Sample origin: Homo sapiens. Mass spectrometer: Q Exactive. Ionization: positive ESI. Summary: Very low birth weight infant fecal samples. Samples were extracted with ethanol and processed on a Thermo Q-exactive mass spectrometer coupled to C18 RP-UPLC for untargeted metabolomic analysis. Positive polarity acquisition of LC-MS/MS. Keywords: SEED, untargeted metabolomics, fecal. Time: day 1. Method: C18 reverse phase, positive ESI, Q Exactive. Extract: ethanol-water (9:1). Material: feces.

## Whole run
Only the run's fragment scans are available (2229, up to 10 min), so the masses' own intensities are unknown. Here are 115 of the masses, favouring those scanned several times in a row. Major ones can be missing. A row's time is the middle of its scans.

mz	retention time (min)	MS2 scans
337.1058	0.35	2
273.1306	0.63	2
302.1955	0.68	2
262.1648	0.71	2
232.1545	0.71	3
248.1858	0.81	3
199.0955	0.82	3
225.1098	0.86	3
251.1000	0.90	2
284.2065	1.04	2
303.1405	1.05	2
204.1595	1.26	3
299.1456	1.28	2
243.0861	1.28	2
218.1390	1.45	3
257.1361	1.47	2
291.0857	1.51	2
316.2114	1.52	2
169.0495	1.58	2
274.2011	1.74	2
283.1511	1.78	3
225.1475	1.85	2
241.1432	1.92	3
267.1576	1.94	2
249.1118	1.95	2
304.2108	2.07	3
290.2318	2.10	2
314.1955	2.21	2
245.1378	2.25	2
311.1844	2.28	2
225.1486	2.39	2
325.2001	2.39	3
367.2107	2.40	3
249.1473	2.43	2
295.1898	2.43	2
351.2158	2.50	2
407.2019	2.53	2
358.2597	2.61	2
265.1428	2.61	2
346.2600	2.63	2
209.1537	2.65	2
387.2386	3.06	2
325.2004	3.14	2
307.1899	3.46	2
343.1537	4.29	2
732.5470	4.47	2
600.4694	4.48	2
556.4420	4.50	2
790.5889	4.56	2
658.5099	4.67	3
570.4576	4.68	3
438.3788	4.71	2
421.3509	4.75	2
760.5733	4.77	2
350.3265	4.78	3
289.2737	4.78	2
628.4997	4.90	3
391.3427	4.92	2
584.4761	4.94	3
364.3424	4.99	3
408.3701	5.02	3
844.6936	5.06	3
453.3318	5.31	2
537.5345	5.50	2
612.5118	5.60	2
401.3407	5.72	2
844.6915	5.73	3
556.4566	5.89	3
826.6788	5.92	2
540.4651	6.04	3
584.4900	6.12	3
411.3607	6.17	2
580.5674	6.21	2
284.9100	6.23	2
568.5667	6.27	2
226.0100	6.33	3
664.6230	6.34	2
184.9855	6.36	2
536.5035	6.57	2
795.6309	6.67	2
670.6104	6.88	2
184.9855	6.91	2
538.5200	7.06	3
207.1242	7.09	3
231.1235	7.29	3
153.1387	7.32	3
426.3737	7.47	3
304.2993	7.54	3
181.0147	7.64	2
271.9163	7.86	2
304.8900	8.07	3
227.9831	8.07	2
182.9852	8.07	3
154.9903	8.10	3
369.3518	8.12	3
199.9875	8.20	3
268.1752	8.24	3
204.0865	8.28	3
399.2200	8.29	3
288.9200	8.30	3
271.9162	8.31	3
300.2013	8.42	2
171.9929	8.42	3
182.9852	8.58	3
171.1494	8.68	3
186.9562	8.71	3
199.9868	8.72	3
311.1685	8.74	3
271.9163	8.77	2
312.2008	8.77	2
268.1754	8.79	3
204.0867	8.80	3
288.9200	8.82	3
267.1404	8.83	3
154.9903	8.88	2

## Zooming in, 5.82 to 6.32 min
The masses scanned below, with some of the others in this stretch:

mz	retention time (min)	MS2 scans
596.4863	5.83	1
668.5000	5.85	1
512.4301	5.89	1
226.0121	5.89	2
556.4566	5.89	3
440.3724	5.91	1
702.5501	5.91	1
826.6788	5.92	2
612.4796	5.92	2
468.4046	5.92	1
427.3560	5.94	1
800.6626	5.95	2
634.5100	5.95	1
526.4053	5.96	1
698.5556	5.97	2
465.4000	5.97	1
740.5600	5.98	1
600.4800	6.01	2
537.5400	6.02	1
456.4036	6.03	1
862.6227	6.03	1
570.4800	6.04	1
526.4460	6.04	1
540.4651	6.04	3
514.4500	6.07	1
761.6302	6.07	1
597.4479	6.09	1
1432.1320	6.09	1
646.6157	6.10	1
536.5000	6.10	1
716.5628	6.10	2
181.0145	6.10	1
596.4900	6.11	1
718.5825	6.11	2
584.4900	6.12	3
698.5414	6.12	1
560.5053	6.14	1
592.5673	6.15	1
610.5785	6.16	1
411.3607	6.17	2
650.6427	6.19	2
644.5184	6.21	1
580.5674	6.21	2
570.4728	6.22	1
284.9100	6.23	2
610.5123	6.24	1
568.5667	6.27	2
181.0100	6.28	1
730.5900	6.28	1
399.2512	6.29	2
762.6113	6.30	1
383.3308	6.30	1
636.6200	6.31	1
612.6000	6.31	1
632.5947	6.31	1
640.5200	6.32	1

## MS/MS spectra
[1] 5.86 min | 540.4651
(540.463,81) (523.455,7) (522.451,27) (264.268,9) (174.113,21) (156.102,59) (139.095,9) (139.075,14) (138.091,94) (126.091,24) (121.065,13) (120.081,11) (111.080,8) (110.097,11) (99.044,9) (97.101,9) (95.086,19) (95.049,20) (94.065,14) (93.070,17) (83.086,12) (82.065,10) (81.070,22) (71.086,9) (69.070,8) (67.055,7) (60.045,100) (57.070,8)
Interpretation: Ion formula probably C32H62NO5+. This ion alone may not settle the call. Confidence 0.53.
Fragment ions:
57.070 C4H9+
67.055 C5H7+
69.070 C5H9+
71.086 C5H11+
81.070 C6H9+
83.086 C6H11+
93.070 C7H9+
95.049 C6H7O+
95.086 C7H11+
97.101 C7H13+
99.044 C5H7O2+
111.080 C7H11O+
121.065 C8H9O+
139.075 C8H11O2+
156.102 C8H14NO2+
174.113 C8H16NO3+
264.268 C18H34N+
522.451 C32H60NO4+
540.463 C32H62NO5+ (precursor)

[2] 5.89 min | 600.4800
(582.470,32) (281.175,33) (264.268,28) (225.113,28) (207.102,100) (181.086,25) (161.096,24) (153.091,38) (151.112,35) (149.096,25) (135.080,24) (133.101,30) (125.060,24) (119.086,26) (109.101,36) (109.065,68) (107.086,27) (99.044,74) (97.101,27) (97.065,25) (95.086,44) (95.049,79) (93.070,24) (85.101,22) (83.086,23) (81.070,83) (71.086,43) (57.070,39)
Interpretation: Ion formula probably C34H66NO7+. This scan alone may not settle the call. Confidence 0.67.
Fragment ions:
57.070 C4H9+
71.086 C5H11+
81.070 C6H9+
83.086 C6H11+
85.101 C6H13+
93.070 C7H9+
95.049 C6H7O+
95.086 C7H11+
97.065 C6H9O+
97.101 C7H13+
99.044 C5H7O2+
107.086 C8H11+
109.065 C7H9O+
109.101 C8H13+
119.086 C9H11+
125.060 C7H9O2+
133.101 C10H13+
135.080 C9H11O+
149.096 C10H13O+
151.112 C10H15O+
153.091 C9H13O2+
161.096 C11H13O+
181.086 C10H13O3+
207.102 C12H15O3+
225.113 C12H17O4+
264.268 C18H34N+
281.175 C16H25O4+
582.470 C34H64NO6+

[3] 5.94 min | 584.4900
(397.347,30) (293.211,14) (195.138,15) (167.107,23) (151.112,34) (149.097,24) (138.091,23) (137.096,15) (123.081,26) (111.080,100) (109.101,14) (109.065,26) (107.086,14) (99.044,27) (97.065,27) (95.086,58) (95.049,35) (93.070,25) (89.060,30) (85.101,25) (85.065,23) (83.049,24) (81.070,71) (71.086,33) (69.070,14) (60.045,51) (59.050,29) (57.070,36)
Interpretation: Low-mass fragments fit 149.097 C10H13O+, 109.101 C8H13+, 107.086 C8H11+, 95.086 C7H11+, 93.070 C7H9+, 89.060 C4H9O2+, 85.101 C6H13+, 81.070 C6H9+, 71.086 C5H11+, 69.070 C5H9+, 60.045 C2H6NO+, 59.050 C3H7O+, 57.070 C4H9+.

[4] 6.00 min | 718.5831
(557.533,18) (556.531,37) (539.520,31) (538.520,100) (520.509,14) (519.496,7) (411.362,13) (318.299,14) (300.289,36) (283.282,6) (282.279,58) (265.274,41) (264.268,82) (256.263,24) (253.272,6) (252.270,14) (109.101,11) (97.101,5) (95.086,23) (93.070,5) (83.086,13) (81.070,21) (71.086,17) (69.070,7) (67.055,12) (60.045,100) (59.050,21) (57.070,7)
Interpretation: C40H80NO9+; most likely C40H79NO9 as [M+H]+. No structure assigned. Confidence 0.97. Class: Fatty Acyls.
Fragment ions:
57.070 C4H9+
59.050 C3H7O+
60.045 C2H6NO+
67.055 C5H7+
69.070 C5H9+
71.086 C5H11+
81.070 C6H9+
83.086 C6H11+
93.070 C7H9+
95.086 C7H11+
97.101 C7H13+
109.101 C8H13+
252.270 C17H34N+
256.263 C16H34NO+
264.268 C18H34N+
282.279 C18H36NO+
300.289 C18H38NO2+
318.299 C18H40NO3+
520.509 C34H66NO2+
538.520 C34H68NO3+
556.531 C34H70NO4+

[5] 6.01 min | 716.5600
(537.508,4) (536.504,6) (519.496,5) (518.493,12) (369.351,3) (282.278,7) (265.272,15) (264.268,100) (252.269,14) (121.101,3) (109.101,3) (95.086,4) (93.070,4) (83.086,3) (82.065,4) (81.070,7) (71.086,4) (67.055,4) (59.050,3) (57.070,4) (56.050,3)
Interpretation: Probably HexCer 34:1;O3, C40H77NO9, as [M+H]+. Confidence 0.73.
Fragment ions:
67.055 C5H7+
81.070 C6H9+
93.070 C7H9+
252.269 C17H34N+
264.268 C18H34N+
282.278 C18H36NO+
518.493 C34H64NO2+
536.504 C34H66NO3+

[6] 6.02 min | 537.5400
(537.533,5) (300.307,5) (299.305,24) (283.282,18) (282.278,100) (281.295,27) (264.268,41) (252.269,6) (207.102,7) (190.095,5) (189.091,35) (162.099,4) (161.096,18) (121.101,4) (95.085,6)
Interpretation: Ion formula probably C34H69N2O2+. Confidence 0.63.
Candidates for C34H68N2O2 [M+H]+, with the chance of each:
0.33 N-[2-(hexadecanoylamino)ethyl]hexadecanamide, CCCCCCCCCCCCCCCC(=O)NCCNC(=O)CCCCCCCCCCCCCCC
0.04 N-(2-aminoethyl)-N-hexadecanoylhexadecanamide, CCCCCCCCCCCCCCCC(=O)N(CCN)C(=O)CCCCCCCCCCCCCCC
0.63 none of these
Fragment ions:
95.085 C7H11+
161.096 C11H13O+
252.269 C17H34N+
264.268 C18H34N+
281.295 C18H37N2+
282.278 C18H36NO+
299.305 C18H39N2O+
537.533 C34H69N2O2+ (precursor)

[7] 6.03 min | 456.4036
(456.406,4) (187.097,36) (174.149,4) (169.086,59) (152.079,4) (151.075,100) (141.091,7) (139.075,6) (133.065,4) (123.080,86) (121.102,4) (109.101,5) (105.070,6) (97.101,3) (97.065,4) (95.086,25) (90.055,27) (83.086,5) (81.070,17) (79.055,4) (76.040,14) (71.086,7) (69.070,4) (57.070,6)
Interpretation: Ion formula probably C27H54NO4+. Confidence 0.61.
Fragment ions:
57.070 C4H9+
69.070 C5H9+
71.086 C5H11+
76.040 C2H6NO2+
81.070 C6H9+
83.086 C6H11+
90.055 C3H8NO2+
95.086 C7H11+
97.065 C6H9O+
105.070 C8H9+
109.101 C8H13+
121.102 C9H13+
123.080 C8H11O+
139.075 C8H11O2+
141.091 C8H13O2+
151.075 C9H11O2+
169.086 C9H13O3+
187.097 C9H15O4+
456.406 C27H54NO4+ (precursor)

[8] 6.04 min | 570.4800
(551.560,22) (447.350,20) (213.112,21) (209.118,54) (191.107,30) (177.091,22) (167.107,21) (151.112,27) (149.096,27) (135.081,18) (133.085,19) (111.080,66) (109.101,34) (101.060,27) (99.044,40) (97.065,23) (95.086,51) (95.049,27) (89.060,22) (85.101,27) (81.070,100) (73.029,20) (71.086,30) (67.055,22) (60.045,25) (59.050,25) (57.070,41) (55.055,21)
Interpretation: Low-mass fragments fit 109.101 C8H13+, 95.086 C7H11+, 89.060 C4H9O2+, 85.101 C6H13+, 81.070 C6H9+, 73.029 C3H5O2+, 71.086 C5H11+, 67.055 C5H7+, 60.045 C2H6NO+, 59.050 C3H7O+, 57.070 C4H9+, 55.055 C4H7+.

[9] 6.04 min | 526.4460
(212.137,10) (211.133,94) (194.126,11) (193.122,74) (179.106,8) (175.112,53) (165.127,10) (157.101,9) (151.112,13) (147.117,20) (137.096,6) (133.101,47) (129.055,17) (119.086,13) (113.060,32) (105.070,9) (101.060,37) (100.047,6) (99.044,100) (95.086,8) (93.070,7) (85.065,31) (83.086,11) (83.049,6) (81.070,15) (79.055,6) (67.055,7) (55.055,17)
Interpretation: Tentative formulas, best first: C31H60NO5+, score 0.76. Assuming C31H60NO5+: fragment formulas: 211.133 C12H19O3+, 193.122 C12H17O2+, 179.106 C11H15O2+, 175.112 C12H15O+, 165.127 C11H17O+, 157.101 C12H13+, 151.112 C10H15O+, 147.117 C11H15+, 137.096 C9H13O+, 133.101 C10H13+, 129.055 C6H9O3+, 119.086 C9H11+, 113.060 C6H9O2+, 105.070 C8H9+, 101.060 C5H9O2+, 99.044 C5H7O2+, 95.086 C7H11+, 93.070 C7H9+, 85.065 C5H9O+, 83.086 C6H11+, 83.049 C5H7O+, 81.070 C6H9+, 79.055 C6H7+, 67.055 C5H7+, 55.055 C4H7+.

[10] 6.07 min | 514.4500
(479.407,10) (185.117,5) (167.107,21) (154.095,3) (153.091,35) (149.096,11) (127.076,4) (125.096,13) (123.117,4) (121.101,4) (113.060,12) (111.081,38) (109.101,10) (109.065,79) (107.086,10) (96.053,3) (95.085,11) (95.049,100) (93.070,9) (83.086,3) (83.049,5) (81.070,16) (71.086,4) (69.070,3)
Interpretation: Low-mass fragments fit 109.101 C8H13+, 107.086 C8H11+, 95.085 C7H11+, 93.070 C7H9+, 81.070 C6H9+.

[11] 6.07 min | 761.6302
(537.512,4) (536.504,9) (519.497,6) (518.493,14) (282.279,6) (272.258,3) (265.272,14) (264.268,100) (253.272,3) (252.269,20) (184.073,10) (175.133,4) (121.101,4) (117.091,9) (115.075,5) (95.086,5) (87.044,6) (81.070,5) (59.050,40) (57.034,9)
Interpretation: Tentatively the lipid HexCer 36:1;O3 (C42H81NO9, [M+NH4]+). Confidence 0.54.
Fragment ions:
57.034 C3H5O+
59.050 C3H7O+
81.070 C6H9+
87.044 C4H7O2+
95.086 C7H11+
115.075 C6H11O2+
117.091 C6H13O2+
121.101 C9H13+
175.133 C9H19O3+
252.269 C17H34N+
264.268 C18H34N+
282.279 C18H36NO+
536.504 C34H66NO3+

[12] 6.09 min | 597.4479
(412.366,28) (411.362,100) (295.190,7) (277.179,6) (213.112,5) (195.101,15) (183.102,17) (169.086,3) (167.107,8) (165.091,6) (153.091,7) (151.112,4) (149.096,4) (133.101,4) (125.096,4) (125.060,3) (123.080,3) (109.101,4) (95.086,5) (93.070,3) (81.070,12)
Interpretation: Low-mass fragments fit 95.086 C7H11+, 81.070 C6H9+.

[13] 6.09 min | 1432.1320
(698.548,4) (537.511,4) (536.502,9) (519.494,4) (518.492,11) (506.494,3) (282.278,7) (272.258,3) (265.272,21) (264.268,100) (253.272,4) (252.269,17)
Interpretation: Ion formula probably C80H155N2O18+. Confidence 0.54.
Fragment ions:
252.269 C17H34N+
264.268 C18H34N+
282.278 C18H36NO+
518.492 C34H64NO2+

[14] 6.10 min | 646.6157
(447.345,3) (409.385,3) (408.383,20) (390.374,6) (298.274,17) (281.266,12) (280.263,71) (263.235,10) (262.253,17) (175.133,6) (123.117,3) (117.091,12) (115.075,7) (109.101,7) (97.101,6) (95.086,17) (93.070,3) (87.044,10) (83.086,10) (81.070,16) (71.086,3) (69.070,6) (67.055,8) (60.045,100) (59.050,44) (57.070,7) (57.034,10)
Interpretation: Tentatively the lipid Cer 42:2;O3 (C42H81NO4, [M+H-H2O]+). Confidence 0.53.
Fragment ions:
57.034 C3H5O+
57.070 C4H9+
59.050 C3H7O+
60.045 C2H6NO+
67.055 C5H7+
69.070 C5H9+
81.070 C6H9+
83.086 C6H11+
87.044 C4H7O2+
95.086 C7H11+
97.101 C7H13+
109.101 C8H13+
115.075 C6H11O2+
117.091 C6H13O2+
175.133 C9H19O3+
262.253 C18H32N+
263.235 C18H31O+
280.263 C18H34NO+
298.274 C18H36NO2+
390.374 C26H48NO+
408.383 C26H50NO2+

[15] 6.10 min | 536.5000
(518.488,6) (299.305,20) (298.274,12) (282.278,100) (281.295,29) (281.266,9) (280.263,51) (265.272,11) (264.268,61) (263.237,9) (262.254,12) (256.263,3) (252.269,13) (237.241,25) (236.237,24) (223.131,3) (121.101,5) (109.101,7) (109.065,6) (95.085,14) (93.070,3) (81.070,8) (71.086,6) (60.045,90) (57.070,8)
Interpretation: Composition C34H66NO3+; not identified further. Confidence 0.99.
Fragment ions:
57.070 C4H9+
60.045 C2H6NO+
71.086 C5H11+
81.070 C6H9+
95.085 C7H11+
109.065 C7H9O+
109.101 C8H13+
121.101 C9H13+
236.237 C16H30N+
252.269 C17H34N+
262.254 C18H32N+
263.237 C18H31O+
264.268 C18H34N+
280.263 C18H34NO+
282.278 C18H36NO+
298.274 C18H36NO2+

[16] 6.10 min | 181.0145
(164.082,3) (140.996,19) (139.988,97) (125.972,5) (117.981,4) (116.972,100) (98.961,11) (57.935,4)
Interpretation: Likely inorganic or metal-containing ion. Confidence 0.80.

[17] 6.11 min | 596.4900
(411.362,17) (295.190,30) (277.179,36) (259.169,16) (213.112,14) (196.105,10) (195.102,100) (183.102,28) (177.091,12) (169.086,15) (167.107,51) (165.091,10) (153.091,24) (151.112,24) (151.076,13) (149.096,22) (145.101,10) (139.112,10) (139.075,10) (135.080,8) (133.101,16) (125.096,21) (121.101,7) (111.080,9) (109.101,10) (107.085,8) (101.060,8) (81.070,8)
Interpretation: C35H66NO6+; most likely C35H62O6 as [M+NH4]+. No structure assigned. Confidence 0.95.
Fragment ions:
81.070 C6H9+
101.060 C5H9O2+
107.085 C8H11+
109.101 C8H13+
111.080 C7H11O+
121.101 C9H13+
125.096 C8H13O+
133.101 C10H13+
135.080 C9H11O+
139.075 C8H11O2+
139.112 C9H15O+
145.101 C11H13+
149.096 C10H13O+
151.076 C9H11O2+
151.112 C10H15O+
153.091 C9H13O2+
165.091 C10H13O2+
167.107 C10H15O2+
169.086 C9H13O3+
177.091 C11H13O2+
183.102 C10H15O3+
195.102 C11H15O3+
213.112 C11H17O4+
259.169 C17H23O2+
277.179 C17H25O3+
295.190 C17H27O4+

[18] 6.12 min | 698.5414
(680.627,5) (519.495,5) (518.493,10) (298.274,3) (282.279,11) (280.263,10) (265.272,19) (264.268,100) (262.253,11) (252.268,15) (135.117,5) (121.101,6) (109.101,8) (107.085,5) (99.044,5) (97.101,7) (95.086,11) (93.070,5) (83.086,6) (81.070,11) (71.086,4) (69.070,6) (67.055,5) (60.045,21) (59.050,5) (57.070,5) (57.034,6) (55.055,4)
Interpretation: Low-mass fragments fit 121.101 C9H13+, 109.101 C8H13+, 107.085 C8H11+, 97.101 C7H13+, 95.086 C7H11+, 83.086 C6H11+, 81.070 C6H9+, 69.070 C5H9+, 60.045 C2H6NO+, 57.034 C3H5O+.

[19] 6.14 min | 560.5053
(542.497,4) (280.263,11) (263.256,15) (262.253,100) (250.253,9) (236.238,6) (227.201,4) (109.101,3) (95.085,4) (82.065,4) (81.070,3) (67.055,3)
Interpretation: C36H66NO3+; most likely C36H65NO3 as [M+H]+. No structure assigned. Confidence 0.94. Class: Sphingolipids.
Fragment ions:
95.085 C7H11+
227.201 C14H27O2+
236.238 C16H30N+
250.253 C17H32N+
262.253 C18H32N+
280.263 C18H34NO+

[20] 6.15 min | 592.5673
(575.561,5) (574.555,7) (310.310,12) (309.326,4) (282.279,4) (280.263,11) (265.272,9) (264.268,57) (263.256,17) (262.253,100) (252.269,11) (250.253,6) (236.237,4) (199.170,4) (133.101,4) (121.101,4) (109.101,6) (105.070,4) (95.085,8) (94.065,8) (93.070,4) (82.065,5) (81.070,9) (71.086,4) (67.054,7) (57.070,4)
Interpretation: Lipid: Cer 38:2;O2 (C38H73NO3, [M+H]+). Sum composition; the individual chains are not resolved.
Fragment ions:
67.054 C5H7+
81.070 C6H9+
82.065 C5H8N+
93.070 C7H9+
94.065 C6H8N+
95.085 C7H11+
109.101 C8H13+
121.101 C9H13+
236.237 C16H30N+
250.253 C17H32N+
252.269 C17H34N+
262.253 C18H32N+
264.268 C18H34N+
280.263 C18H34NO+
282.279 C18H36NO+
310.310 C20H40NO+
574.555 C38H72NO2+

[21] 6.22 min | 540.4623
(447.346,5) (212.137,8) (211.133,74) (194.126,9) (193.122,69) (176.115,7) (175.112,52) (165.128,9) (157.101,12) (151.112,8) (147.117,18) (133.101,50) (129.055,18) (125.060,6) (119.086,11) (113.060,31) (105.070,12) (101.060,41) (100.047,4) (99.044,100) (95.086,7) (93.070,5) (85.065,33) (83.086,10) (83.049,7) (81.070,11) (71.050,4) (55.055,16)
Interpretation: Ion formula probably C32H62NO5+. Confidence 0.58.
Fragment ions:
55.055 C4H7+
71.050 C4H7O+
81.070 C6H9+
83.049 C5H7O+
83.086 C6H11+
85.065 C5H9O+
93.070 C7H9+
95.086 C7H11+
99.044 C5H7O2+
101.060 C5H9O2+
105.070 C8H9+
113.060 C6H9O2+
119.086 C9H11+
125.060 C7H9O2+
129.055 C6H9O3+
133.101 C10H13+
147.117 C11H15+
151.112 C10H15O+
157.101 C12H13+
165.128 C11H17O+
175.112 C12H15O+
193.122 C12H17O2+
211.133 C12H19O3+

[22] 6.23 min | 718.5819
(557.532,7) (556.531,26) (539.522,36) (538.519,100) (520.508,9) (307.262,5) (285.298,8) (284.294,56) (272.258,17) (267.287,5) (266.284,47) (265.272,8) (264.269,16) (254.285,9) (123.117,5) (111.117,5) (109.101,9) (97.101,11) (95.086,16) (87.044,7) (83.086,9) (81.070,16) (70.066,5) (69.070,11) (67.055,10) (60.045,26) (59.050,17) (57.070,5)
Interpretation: Tentatively the lipid HexCer 34:0;O3 (C40H79NO9, [M+H]+). Confidence 0.52.
Fragment ions:
57.070 C4H9+
59.050 C3H7O+
60.045 C2H6NO+
67.055 C5H7+
69.070 C5H9+
70.066 C4H8N+
81.070 C6H9+
83.086 C6H11+
87.044 C4H7O2+
95.086 C7H11+
97.101 C7H13+
109.101 C8H13+
111.117 C8H15+
123.117 C9H15+
254.285 C17H36N+
264.269 C18H34N+
266.284 C18H36N+
272.258 C16H34NO2+
284.294 C18H38NO+
307.262 C20H35O2+
520.508 C34H66NO2+
538.519 C34H68NO3+
556.531 C34H70NO4+

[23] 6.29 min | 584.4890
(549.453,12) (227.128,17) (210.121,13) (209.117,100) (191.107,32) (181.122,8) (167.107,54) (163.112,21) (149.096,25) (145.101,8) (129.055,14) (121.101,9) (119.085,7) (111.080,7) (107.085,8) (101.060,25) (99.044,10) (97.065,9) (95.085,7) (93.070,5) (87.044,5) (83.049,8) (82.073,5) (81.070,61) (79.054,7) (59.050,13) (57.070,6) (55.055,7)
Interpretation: Neutral losses: H2O + NH3 to 549.453. Tentative formulas, best first: C34H66NO6+, score 0.74. If right, neutral C34H62O6, [M+NH4]+. Assuming C34H66NO6+: fragments: 549.453 C34H61O5+, 227.128 C12H19O4+, 209.117 C12H17O3+, 191.107 C12H15O2+, 181.122 C11H17O2+, 167.107 C10H15O2+, 163.112 C11H15O+, 149.096 C10H13O+, 145.101 C11H13+, 129.055 C6H9O3+, 121.101 C9H13+, 119.085 C9H11+, 111.080 C7H11O+, 107.085 C8H11+, 101.060 C5H9O2+, 99.044 C5H7O2+, 97.065 C6H9O+, 95.085 C7H11+, 93.070 C7H9+, 87.044 C4H7O2+, 83.049 C5H7O+, 81.070 C6H9+, 79.054 C6H7+, 59.050 C3H7O+, 57.070 C4H9+, 55.055 C4H7+.

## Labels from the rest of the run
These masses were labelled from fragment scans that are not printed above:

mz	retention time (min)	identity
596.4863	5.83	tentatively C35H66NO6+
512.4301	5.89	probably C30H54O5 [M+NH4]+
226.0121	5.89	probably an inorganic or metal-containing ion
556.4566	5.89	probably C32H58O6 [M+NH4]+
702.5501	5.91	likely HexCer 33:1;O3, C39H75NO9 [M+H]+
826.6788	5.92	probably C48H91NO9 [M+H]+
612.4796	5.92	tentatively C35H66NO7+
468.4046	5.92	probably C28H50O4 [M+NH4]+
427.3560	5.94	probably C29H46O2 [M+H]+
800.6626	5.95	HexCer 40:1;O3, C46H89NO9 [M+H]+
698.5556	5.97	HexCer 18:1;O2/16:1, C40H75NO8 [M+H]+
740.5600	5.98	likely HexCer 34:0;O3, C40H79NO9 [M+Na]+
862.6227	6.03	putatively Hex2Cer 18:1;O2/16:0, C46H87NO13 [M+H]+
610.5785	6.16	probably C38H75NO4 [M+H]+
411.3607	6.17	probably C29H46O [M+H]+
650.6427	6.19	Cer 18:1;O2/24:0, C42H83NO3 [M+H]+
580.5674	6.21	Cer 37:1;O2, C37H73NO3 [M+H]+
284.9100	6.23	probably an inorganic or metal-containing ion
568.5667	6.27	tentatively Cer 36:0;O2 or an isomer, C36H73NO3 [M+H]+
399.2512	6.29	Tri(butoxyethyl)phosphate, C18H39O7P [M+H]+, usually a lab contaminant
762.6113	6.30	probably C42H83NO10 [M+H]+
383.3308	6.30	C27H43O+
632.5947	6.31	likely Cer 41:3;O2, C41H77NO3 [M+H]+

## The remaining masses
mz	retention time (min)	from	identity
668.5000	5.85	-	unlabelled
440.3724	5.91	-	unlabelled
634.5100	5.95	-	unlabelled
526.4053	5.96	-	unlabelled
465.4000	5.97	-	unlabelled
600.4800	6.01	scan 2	tentatively C34H66NO7+
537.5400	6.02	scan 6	tentatively C34H69N2O2+
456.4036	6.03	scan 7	tentatively C27H54NO4+
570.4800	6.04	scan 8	unlabelled
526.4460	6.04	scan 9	unlabelled
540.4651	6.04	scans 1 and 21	tentatively C32H62NO5+
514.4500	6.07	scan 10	unlabelled
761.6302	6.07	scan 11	tentatively HexCer 36:1;O3, C42H81NO9 [M+NH4]+
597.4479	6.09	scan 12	unlabelled
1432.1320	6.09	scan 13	tentatively C80H155N2O18+
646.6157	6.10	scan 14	tentatively Cer 42:2;O3, C42H81NO4 [M+H-H2O]+
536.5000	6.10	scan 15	C34H66NO3+
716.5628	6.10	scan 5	likely HexCer 34:1;O3, C40H77NO9 [M+H]+
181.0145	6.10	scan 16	probably an inorganic or metal-containing ion
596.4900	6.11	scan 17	probably C35H62O6 [M+NH4]+
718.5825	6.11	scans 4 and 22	tentatively HexCer 34:0;O3, C40H79NO9 [M+H]+
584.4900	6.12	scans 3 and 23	unlabelled
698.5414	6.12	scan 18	unlabelled
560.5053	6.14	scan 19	probably C36H65NO3 [M+H]+
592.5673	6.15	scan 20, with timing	Cer 38:2;O2, C38H73NO3 [M+H]+, though it may just be [M+H-H2O]+ of the molecule that gives 610.5785 (C38H75NO4)
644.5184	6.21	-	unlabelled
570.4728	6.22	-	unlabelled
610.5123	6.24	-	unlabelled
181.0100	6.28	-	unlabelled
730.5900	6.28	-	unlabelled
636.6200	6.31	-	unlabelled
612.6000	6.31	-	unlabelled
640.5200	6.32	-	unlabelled